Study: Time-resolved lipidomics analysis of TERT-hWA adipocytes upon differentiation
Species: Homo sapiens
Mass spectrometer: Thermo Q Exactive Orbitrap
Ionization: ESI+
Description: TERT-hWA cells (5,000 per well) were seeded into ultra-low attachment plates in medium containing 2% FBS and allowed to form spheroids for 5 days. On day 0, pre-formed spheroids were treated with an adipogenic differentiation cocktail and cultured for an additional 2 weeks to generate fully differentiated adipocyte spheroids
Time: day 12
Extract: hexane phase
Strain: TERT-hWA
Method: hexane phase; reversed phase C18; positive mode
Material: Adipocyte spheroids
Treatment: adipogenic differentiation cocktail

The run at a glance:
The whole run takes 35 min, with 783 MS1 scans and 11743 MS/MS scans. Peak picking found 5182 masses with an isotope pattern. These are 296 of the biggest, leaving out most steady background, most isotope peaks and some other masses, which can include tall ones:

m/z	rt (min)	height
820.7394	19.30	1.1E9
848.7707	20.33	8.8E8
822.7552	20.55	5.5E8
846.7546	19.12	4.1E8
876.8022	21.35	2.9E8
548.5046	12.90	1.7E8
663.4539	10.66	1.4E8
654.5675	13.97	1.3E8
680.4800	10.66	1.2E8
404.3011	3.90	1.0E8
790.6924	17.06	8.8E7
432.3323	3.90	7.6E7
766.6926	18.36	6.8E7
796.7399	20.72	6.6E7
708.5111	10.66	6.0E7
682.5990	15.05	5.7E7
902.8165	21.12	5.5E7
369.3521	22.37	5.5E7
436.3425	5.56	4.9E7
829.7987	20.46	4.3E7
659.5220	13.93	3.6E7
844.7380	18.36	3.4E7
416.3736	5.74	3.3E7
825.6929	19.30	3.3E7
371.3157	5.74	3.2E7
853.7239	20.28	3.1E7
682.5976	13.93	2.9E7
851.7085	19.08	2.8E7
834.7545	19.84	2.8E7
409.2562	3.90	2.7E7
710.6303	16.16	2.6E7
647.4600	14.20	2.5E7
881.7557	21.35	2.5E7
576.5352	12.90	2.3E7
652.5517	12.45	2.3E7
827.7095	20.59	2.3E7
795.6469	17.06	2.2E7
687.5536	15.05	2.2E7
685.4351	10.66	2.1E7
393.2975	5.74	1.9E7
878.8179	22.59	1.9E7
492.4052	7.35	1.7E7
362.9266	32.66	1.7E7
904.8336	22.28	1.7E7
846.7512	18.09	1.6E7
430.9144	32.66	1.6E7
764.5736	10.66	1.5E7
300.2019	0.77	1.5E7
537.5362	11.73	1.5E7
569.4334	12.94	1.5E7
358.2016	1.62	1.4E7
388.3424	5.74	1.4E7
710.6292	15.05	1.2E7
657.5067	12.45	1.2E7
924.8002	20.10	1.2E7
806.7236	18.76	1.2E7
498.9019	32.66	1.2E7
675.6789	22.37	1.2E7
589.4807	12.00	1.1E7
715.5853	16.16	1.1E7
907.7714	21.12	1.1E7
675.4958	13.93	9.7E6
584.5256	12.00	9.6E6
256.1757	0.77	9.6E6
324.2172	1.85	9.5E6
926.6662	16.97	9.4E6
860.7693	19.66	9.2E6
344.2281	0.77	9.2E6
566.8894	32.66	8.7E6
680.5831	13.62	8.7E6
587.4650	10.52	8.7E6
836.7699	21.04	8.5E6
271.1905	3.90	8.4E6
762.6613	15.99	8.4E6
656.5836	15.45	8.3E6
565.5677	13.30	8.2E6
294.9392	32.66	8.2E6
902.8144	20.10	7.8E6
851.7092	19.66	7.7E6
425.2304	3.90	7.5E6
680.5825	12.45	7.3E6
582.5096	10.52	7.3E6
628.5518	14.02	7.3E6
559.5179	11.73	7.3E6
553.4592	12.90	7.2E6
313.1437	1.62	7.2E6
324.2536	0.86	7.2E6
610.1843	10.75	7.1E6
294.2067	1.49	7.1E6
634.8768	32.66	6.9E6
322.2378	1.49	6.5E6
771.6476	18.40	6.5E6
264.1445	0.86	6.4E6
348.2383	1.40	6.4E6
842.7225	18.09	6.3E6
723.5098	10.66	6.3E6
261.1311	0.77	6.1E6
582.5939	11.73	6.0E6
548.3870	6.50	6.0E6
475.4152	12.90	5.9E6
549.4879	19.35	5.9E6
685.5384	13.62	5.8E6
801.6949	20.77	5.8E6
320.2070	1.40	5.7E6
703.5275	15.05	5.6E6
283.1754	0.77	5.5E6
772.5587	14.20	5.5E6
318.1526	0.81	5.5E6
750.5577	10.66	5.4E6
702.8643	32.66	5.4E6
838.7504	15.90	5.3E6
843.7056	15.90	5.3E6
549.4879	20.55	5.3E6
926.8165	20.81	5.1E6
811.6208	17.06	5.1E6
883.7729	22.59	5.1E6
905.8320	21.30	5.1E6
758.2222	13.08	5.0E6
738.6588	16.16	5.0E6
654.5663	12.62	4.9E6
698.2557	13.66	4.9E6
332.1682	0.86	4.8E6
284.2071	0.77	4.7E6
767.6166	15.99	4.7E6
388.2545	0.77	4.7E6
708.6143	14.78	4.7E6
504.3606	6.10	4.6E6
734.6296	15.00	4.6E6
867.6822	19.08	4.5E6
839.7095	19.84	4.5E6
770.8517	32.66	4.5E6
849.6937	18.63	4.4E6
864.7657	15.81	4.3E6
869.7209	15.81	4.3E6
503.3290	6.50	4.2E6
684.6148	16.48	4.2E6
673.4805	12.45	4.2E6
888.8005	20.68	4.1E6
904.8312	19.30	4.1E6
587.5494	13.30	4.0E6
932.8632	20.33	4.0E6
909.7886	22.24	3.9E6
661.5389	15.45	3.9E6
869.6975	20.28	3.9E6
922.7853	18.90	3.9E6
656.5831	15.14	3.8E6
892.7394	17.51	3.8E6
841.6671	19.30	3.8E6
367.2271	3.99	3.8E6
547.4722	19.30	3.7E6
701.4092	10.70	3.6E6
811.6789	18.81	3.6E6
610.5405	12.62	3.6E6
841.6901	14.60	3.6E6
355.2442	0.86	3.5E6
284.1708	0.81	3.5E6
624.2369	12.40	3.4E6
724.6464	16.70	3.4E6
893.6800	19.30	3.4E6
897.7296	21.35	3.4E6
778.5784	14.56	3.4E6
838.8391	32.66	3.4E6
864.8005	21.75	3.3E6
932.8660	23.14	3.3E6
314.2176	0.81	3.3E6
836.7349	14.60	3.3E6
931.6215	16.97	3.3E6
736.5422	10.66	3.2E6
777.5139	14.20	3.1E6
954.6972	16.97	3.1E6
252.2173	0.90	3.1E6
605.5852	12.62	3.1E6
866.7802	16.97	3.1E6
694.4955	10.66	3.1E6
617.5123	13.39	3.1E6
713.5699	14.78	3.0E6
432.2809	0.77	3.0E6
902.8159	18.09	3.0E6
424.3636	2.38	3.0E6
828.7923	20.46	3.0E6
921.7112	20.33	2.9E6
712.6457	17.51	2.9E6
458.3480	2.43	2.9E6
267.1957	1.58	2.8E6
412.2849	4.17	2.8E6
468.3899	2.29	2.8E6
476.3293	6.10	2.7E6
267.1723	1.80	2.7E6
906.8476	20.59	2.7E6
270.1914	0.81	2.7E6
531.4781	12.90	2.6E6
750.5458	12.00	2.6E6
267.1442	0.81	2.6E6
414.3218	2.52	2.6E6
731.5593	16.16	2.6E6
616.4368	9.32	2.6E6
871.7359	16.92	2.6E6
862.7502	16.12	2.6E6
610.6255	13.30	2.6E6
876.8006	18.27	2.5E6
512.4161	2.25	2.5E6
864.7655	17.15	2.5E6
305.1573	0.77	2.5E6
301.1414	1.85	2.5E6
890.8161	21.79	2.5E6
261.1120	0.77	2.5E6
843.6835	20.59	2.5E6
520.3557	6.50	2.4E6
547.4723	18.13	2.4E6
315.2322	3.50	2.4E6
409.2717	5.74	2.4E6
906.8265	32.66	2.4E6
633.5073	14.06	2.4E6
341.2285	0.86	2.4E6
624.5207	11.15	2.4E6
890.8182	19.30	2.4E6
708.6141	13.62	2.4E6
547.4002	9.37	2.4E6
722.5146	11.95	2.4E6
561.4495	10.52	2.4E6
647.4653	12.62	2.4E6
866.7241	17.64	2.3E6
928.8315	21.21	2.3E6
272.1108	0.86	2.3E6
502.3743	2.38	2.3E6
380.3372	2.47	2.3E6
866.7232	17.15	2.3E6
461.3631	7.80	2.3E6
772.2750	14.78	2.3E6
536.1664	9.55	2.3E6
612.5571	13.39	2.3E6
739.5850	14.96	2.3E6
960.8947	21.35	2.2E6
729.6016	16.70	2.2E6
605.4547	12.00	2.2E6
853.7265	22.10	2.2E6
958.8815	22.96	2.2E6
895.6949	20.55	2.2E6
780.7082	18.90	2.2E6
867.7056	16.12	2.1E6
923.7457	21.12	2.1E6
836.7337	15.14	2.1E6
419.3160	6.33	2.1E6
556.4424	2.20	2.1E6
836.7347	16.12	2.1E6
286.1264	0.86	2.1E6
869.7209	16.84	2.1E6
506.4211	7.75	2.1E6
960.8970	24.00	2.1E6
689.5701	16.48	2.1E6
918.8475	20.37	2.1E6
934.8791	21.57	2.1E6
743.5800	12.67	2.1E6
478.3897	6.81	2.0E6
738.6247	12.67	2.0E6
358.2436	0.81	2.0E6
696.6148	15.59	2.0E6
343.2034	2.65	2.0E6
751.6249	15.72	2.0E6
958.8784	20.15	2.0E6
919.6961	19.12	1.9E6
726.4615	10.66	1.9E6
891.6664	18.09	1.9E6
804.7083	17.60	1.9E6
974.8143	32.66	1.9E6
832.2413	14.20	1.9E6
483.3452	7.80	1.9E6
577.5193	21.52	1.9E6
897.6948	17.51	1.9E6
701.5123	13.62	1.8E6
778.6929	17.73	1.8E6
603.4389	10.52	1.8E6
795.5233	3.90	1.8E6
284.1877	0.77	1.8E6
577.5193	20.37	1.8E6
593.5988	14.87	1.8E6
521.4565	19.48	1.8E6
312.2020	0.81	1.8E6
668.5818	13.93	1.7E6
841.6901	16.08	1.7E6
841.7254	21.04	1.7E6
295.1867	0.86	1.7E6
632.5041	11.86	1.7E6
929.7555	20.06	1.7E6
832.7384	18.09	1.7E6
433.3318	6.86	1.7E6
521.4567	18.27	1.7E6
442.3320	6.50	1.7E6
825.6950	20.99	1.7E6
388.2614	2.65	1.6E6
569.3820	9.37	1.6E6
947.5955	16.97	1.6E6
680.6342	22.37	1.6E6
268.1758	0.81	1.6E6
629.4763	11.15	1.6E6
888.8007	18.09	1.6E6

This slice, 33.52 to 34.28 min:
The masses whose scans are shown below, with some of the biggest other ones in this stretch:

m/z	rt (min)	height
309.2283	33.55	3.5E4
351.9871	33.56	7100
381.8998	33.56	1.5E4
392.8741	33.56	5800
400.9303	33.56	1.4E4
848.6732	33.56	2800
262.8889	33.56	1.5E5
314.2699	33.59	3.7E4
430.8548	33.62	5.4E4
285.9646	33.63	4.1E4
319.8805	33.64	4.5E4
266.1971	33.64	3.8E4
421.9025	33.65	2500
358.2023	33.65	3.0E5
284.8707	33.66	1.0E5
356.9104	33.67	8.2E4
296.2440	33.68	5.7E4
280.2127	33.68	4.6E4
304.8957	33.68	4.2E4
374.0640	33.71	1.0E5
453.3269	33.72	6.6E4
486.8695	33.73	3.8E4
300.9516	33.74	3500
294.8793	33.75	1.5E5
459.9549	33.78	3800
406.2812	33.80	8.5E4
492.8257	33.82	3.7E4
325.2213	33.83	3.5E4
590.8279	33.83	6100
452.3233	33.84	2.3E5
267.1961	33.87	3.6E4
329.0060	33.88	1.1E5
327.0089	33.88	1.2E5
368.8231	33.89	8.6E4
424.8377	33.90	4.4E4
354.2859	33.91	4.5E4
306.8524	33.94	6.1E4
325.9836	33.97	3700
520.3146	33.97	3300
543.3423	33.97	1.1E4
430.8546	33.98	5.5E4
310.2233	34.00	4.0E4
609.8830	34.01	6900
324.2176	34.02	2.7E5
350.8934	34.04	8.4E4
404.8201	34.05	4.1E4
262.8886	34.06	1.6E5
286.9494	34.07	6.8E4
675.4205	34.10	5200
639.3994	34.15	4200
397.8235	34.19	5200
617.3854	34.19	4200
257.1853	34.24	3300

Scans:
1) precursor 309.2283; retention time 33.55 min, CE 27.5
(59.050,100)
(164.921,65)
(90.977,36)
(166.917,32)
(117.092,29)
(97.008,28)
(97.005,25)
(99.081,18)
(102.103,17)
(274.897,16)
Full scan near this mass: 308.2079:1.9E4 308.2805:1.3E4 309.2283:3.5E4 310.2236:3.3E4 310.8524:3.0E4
[M+H]+ of C15H32O6; best candidate, uncertain: PPG (5), CC(O)COC(C)COC(C)COC(C)COC(C)CO. Some main peaks are unassigned, so the spectrum may be mixed. The spectrum may be mixed.

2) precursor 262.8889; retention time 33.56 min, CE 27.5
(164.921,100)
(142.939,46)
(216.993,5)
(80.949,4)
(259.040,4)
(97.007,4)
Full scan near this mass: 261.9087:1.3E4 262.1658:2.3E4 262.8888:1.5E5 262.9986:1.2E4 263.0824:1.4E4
Likely inorganic or metal-containing ion.

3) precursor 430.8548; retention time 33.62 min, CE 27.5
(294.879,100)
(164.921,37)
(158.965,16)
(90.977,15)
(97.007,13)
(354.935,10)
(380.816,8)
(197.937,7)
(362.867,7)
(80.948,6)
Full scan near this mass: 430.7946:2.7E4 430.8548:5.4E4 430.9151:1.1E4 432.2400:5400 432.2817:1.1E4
Likely inorganic or metal-containing ion.

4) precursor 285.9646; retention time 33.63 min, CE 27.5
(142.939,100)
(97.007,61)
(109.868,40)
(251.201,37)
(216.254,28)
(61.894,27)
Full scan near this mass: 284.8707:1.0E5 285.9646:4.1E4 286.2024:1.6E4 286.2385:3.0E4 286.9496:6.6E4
Likely inorganic or metal-containing ion. A better scan would help confirm this. The spectrum may be mixed.

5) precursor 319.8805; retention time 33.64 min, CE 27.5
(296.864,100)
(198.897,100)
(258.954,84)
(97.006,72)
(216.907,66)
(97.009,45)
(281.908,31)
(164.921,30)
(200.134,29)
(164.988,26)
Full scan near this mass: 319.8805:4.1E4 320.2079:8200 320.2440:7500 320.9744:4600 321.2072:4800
Likely inorganic or metal-containing ion.

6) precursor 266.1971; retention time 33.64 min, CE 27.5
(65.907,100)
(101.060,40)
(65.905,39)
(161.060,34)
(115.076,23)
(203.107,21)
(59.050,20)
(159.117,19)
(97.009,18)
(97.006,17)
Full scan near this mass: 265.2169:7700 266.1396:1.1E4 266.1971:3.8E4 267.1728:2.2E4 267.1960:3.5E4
Small ions: 59.050 C3H7O+. The spectrum may be mixed.

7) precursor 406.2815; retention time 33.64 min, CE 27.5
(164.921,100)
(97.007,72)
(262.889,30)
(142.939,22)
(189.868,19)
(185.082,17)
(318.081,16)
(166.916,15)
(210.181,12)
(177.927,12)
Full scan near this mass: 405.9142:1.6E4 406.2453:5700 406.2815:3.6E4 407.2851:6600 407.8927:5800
Best ion formula, uncertain: C20H40NO7+. The call may need more than this one scan. Some main peaks are unassigned, so the spectrum may be mixed.

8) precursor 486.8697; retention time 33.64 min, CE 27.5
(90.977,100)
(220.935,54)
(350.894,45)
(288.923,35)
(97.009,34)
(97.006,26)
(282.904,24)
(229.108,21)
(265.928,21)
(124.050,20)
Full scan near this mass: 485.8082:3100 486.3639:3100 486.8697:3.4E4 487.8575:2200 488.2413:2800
Likely inorganic or metal-containing ion. A better scan would help confirm this.

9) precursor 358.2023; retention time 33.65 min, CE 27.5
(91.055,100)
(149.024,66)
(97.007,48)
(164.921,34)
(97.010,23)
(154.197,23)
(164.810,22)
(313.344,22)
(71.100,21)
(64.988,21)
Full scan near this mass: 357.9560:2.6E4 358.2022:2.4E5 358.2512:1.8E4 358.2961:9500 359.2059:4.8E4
Best ion formula, uncertain: C21H28NO4+. Some main peaks are unassigned, so the spectrum may be mixed.

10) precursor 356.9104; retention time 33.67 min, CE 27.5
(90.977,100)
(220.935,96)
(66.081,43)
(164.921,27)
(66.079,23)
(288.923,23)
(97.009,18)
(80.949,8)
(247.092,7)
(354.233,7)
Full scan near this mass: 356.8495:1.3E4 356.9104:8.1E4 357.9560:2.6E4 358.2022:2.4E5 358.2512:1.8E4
Likely inorganic or metal-containing ion.

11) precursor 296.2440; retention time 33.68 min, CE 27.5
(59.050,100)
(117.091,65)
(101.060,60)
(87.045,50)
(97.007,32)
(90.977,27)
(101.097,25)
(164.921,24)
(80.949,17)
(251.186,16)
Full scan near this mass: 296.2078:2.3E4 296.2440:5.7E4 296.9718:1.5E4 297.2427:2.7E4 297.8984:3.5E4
Best ion formula, uncertain: C14H34NO5+. The call may need more than this one scan. The spectrum may be mixed.
Fragment ions: 251.186 C12H27O5+; 117.091 C6H13O2+; 101.097 C6H13O+; 101.060 C5H9O2+; 87.045 C4H7O2+; 59.050 C3H7O+

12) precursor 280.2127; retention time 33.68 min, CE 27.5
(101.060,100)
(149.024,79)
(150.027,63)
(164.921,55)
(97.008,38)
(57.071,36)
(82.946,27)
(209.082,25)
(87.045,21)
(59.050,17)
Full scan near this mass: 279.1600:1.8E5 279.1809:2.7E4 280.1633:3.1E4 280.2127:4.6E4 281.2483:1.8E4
Best ion formula, uncertain: C13H30NO5+. The spectrum may be mixed.

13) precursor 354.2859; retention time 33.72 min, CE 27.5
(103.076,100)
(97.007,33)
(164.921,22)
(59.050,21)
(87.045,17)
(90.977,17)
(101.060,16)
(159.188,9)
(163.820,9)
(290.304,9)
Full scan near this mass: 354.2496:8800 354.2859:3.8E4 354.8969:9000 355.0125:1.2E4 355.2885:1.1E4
[M+NH4]+ of C17H36O6; best candidate, uncertain: CCCCOCCOCCOCOCCOCCOCCCC. A better scan would help confirm this.
Structure candidates for C17H36O6 [M+NH4]+, most likely first: CCCCOCCOCCOCOCCOCCOCCCC (0.56); other (0.44)
Fragment ions: 103.076 C5H11O2+; 101.060 C5H9O2+; 87.045 C4H7O2+; 59.050 C3H7O+

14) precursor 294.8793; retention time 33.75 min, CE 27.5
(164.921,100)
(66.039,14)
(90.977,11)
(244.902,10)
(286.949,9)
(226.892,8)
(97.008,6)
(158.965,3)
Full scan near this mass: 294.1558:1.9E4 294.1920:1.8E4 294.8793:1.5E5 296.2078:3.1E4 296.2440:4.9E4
Likely inorganic or metal-containing ion.

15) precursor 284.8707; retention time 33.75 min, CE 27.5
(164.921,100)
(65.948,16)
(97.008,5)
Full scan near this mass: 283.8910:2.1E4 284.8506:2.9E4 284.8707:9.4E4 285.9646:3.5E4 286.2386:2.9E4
Likely inorganic or metal-containing ion.

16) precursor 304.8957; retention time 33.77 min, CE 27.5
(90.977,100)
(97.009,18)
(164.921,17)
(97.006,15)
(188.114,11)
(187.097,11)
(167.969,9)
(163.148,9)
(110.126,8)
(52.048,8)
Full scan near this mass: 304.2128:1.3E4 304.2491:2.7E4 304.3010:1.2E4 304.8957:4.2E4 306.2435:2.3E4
Likely inorganic or metal-containing ion. A better scan would help confirm this.

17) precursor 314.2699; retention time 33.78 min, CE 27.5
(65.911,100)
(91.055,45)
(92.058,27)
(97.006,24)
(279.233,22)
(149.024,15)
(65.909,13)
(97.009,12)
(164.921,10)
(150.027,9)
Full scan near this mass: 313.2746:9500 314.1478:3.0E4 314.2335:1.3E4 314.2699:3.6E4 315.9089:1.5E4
Best ion formula, uncertain: C18H36NO3+. Some main peaks are unassigned, so the spectrum may be mixed. The spectrum may be mixed.

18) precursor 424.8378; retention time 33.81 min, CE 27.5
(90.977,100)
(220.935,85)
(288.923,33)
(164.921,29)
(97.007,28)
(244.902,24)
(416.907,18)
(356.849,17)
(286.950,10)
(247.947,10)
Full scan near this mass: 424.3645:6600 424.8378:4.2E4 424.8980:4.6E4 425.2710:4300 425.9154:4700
Likely inorganic or metal-containing ion. The spectrum may be mixed.

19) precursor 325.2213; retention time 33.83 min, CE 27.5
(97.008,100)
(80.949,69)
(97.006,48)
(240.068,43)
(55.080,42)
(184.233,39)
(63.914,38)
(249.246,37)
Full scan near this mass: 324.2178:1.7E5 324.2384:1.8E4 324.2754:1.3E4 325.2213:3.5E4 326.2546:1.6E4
Best ion formula, uncertain: C18H30NO4+. What was isolated is the M+1 isotope of that ion.

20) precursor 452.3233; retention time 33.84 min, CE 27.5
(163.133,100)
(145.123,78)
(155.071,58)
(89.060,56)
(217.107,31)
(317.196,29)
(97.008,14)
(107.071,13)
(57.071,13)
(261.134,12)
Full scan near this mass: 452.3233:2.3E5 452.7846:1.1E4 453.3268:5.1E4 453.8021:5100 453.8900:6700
[M+NH4]+ of C22H42O8; best candidate, uncertain: Bis[2-(2-butoxyethoxy)ethyl] hexandioate, CCCCOCCOCCOC(=O)CCCCC(=O)OCCOCCOCCCC.
Structure candidates for C22H42O8 [M+NH4]+, most likely first: Bis[2-(2-butoxyethoxy)ethyl] hexandioate, CCCCOCCOCCOC(=O)CCCCC(=O)OCCOCCOCCCC (0.69); other (0.31)
Fragment ions: 217.107 C10H17O5+; 163.133 C8H19O3+; 155.071 C8H11O3+; 145.123 C8H17O2+; 107.071 C4H11O3+; 89.060 C4H9O2+; 57.071 C4H9+

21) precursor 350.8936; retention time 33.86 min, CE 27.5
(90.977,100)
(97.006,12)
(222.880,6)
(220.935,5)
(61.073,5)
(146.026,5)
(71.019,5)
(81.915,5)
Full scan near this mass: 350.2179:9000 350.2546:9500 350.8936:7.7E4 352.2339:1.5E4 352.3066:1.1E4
Likely inorganic or metal-containing ion.

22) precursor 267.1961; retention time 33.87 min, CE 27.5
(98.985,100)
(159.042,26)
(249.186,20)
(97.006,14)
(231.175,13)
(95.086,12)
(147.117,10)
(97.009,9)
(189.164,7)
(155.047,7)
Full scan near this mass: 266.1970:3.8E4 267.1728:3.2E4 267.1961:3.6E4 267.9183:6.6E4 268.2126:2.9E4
Ion C16H27O3+, likely [M+H]+ of C16H26O3; structure open. Some main peaks are unassigned, so the spectrum may be mixed. The spectrum may be mixed.

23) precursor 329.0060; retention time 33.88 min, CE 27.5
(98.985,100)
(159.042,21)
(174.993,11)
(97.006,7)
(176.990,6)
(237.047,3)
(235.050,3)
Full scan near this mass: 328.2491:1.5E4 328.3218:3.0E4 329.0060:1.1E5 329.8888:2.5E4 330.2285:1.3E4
Best ion formula, uncertain: C9H19Cl3O4P+. What was isolated is the M+2 isotope of that ion.

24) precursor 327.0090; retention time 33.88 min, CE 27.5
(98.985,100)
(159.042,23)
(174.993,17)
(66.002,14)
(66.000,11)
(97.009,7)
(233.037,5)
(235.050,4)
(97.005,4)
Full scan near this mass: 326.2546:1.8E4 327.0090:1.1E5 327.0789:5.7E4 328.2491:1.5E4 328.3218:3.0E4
Best ion formula, uncertain: C9H19Cl3O4P+.

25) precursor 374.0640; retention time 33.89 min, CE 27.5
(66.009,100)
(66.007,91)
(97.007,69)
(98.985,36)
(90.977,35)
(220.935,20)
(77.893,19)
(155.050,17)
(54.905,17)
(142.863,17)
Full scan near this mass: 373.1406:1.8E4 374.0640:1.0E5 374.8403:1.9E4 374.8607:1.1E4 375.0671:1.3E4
Likely inorganic or metal-containing ion. A better scan would help confirm this.

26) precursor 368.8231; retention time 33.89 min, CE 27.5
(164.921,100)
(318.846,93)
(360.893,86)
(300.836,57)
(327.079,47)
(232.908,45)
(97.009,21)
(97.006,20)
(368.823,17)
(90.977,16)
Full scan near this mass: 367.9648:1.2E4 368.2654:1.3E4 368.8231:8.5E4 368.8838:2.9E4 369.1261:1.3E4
Likely inorganic or metal-containing ion.

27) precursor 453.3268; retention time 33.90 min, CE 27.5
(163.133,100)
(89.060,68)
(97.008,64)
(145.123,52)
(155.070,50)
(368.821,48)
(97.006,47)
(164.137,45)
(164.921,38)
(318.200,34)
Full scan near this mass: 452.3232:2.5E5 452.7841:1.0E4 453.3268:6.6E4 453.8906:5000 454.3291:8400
Composition C22H46NO8+; not identified further. What was isolated is the M+1 isotope of that ion.

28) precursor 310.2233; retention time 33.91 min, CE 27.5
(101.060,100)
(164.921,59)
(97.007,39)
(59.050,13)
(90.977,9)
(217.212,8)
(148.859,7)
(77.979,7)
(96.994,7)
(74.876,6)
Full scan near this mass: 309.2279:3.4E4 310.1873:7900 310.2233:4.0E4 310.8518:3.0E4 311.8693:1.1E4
Small ions: 101.060 C5H9O2+, 59.050 C3H7O+.

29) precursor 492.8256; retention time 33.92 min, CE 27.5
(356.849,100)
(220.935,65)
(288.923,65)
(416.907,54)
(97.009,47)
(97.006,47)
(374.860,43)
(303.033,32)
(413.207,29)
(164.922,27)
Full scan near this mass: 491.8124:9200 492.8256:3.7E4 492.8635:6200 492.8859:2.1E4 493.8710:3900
Likely inorganic or metal-containing ion.

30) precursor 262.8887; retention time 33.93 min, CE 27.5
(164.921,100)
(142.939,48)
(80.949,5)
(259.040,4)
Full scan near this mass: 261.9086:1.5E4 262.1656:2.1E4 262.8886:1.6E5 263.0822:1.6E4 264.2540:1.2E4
Likely inorganic or metal-containing ion.

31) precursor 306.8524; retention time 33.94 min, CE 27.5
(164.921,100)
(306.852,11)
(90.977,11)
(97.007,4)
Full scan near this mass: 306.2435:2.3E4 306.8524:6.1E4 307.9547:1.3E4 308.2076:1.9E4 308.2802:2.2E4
Likely inorganic or metal-containing ion.

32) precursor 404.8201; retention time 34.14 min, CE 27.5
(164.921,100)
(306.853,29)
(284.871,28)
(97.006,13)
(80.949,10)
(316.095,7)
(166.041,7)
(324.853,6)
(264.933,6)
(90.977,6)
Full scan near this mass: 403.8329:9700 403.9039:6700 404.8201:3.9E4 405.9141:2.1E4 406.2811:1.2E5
Likely inorganic or metal-containing ion.

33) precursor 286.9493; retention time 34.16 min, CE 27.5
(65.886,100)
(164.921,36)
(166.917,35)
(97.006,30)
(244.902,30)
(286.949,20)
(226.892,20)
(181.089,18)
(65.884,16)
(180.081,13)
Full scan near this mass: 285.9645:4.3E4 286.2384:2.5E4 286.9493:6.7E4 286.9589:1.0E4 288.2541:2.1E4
Likely inorganic or metal-containing ion. A better scan would help confirm this. The spectrum may be mixed.

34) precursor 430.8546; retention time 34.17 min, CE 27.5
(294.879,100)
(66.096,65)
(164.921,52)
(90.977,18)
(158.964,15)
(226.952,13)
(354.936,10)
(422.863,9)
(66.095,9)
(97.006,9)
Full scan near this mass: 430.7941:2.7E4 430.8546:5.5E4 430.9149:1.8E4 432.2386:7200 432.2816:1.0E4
Likely inorganic or metal-containing ion.

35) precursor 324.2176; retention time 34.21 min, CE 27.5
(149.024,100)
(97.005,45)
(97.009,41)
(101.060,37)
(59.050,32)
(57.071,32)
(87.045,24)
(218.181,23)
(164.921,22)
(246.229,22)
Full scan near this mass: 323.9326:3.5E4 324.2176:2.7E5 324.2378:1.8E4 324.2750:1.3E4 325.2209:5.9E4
Best ion formula, uncertain: C18H30NO4+.

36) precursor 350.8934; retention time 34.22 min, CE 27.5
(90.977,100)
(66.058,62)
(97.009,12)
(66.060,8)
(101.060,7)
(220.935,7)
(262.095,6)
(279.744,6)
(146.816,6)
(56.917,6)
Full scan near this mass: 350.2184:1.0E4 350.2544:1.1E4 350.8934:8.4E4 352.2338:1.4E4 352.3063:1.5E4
Likely inorganic or metal-containing ion. A better scan would help confirm this.

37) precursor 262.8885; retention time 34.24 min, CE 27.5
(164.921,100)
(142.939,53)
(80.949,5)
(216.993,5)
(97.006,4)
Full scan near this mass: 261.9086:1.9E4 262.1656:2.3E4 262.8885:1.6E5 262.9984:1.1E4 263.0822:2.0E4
Likely inorganic or metal-containing ion.

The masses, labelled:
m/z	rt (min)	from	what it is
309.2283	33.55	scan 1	tentatively PPG (5), C15H32O6 [M+H]+ (the spectrum may be mixed), usually a lab contaminant
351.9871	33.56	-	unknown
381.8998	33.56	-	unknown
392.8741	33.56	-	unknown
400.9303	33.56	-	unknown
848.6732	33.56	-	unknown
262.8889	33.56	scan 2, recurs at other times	probably an inorganic or metal-containing ion (perhaps background, or a peak's tail)
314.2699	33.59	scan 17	tentatively C18H36NO3+ (the spectrum may be mixed)
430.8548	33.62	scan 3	probably an inorganic or metal-containing ion
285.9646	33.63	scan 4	probably an inorganic or metal-containing ion
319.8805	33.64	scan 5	probably an inorganic or metal-containing ion
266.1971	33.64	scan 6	unknown
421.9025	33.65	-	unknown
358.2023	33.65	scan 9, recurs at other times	tentatively C21H28NO4+ (the spectrum may be mixed) (perhaps background, or a peak's tail)
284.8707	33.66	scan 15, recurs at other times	probably an inorganic or metal-containing ion (perhaps background, or a peak's tail)
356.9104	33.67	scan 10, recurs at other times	probably an inorganic or metal-containing ion (perhaps background, or a peak's tail)
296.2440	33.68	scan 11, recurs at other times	tentatively C14H34NO5+ (the spectrum may be mixed) (perhaps background, or a peak's tail)
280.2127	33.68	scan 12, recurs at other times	tentatively C13H30NO5+ (the spectrum may be mixed) (perhaps background, or a peak's tail)
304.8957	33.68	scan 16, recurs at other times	probably an inorganic or metal-containing ion (perhaps background, or a peak's tail)
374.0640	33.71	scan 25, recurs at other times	probably an inorganic or metal-containing ion (perhaps background, or a peak's tail)
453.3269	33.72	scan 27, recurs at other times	perhaps an isotope peak of C22H46NO8+ (perhaps background, or a peak's tail)
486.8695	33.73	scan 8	probably an inorganic or metal-containing ion
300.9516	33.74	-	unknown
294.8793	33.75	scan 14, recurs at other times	probably an inorganic or metal-containing ion (perhaps background, or a peak's tail)
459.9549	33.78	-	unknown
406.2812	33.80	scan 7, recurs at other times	tentatively C20H40NO7+ (the spectrum may be mixed) (perhaps background, or a peak's tail)
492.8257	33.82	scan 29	probably an inorganic or metal-containing ion
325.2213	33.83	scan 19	perhaps an isotope peak of C18H30NO4+
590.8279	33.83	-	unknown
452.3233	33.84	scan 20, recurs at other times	tentatively Bis[2-(2-butoxyethoxy)ethyl] hexandioate, C22H42O8 [M+NH4]+, usually a lab contaminant (perhaps background, or a peak's tail)
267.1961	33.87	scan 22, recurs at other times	probably C16H26O3 [M+H]+ (the spectrum may be mixed) (perhaps background, or a peak's tail)
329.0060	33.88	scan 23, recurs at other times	perhaps an isotope peak of C9H19Cl3O4P+ (perhaps background, or a peak's tail)
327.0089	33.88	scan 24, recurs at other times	tentatively C9H19Cl3O4P+ (perhaps background, or a peak's tail)
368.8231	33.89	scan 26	probably an inorganic or metal-containing ion
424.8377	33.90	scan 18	probably an inorganic or metal-containing ion
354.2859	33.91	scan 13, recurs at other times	tentatively CCCCOCCOCCOCOCCOCCOCCCC, C17H36O6 [M+NH4]+, usually a lab contaminant (perhaps background, or a peak's tail)
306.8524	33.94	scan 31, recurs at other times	probably an inorganic or metal-containing ion (perhaps background, or a peak's tail)
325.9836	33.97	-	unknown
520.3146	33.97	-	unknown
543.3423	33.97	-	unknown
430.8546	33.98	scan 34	probably an inorganic or metal-containing ion
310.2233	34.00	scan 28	unknown
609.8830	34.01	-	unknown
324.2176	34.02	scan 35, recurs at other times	tentatively C18H30NO4+ (perhaps background, or a peak's tail)
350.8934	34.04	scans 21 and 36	probably an inorganic or metal-containing ion
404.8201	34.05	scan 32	probably an inorganic or metal-containing ion
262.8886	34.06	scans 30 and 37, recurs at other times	probably an inorganic or metal-containing ion (perhaps background, or a peak's tail)
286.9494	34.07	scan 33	probably an inorganic or metal-containing ion
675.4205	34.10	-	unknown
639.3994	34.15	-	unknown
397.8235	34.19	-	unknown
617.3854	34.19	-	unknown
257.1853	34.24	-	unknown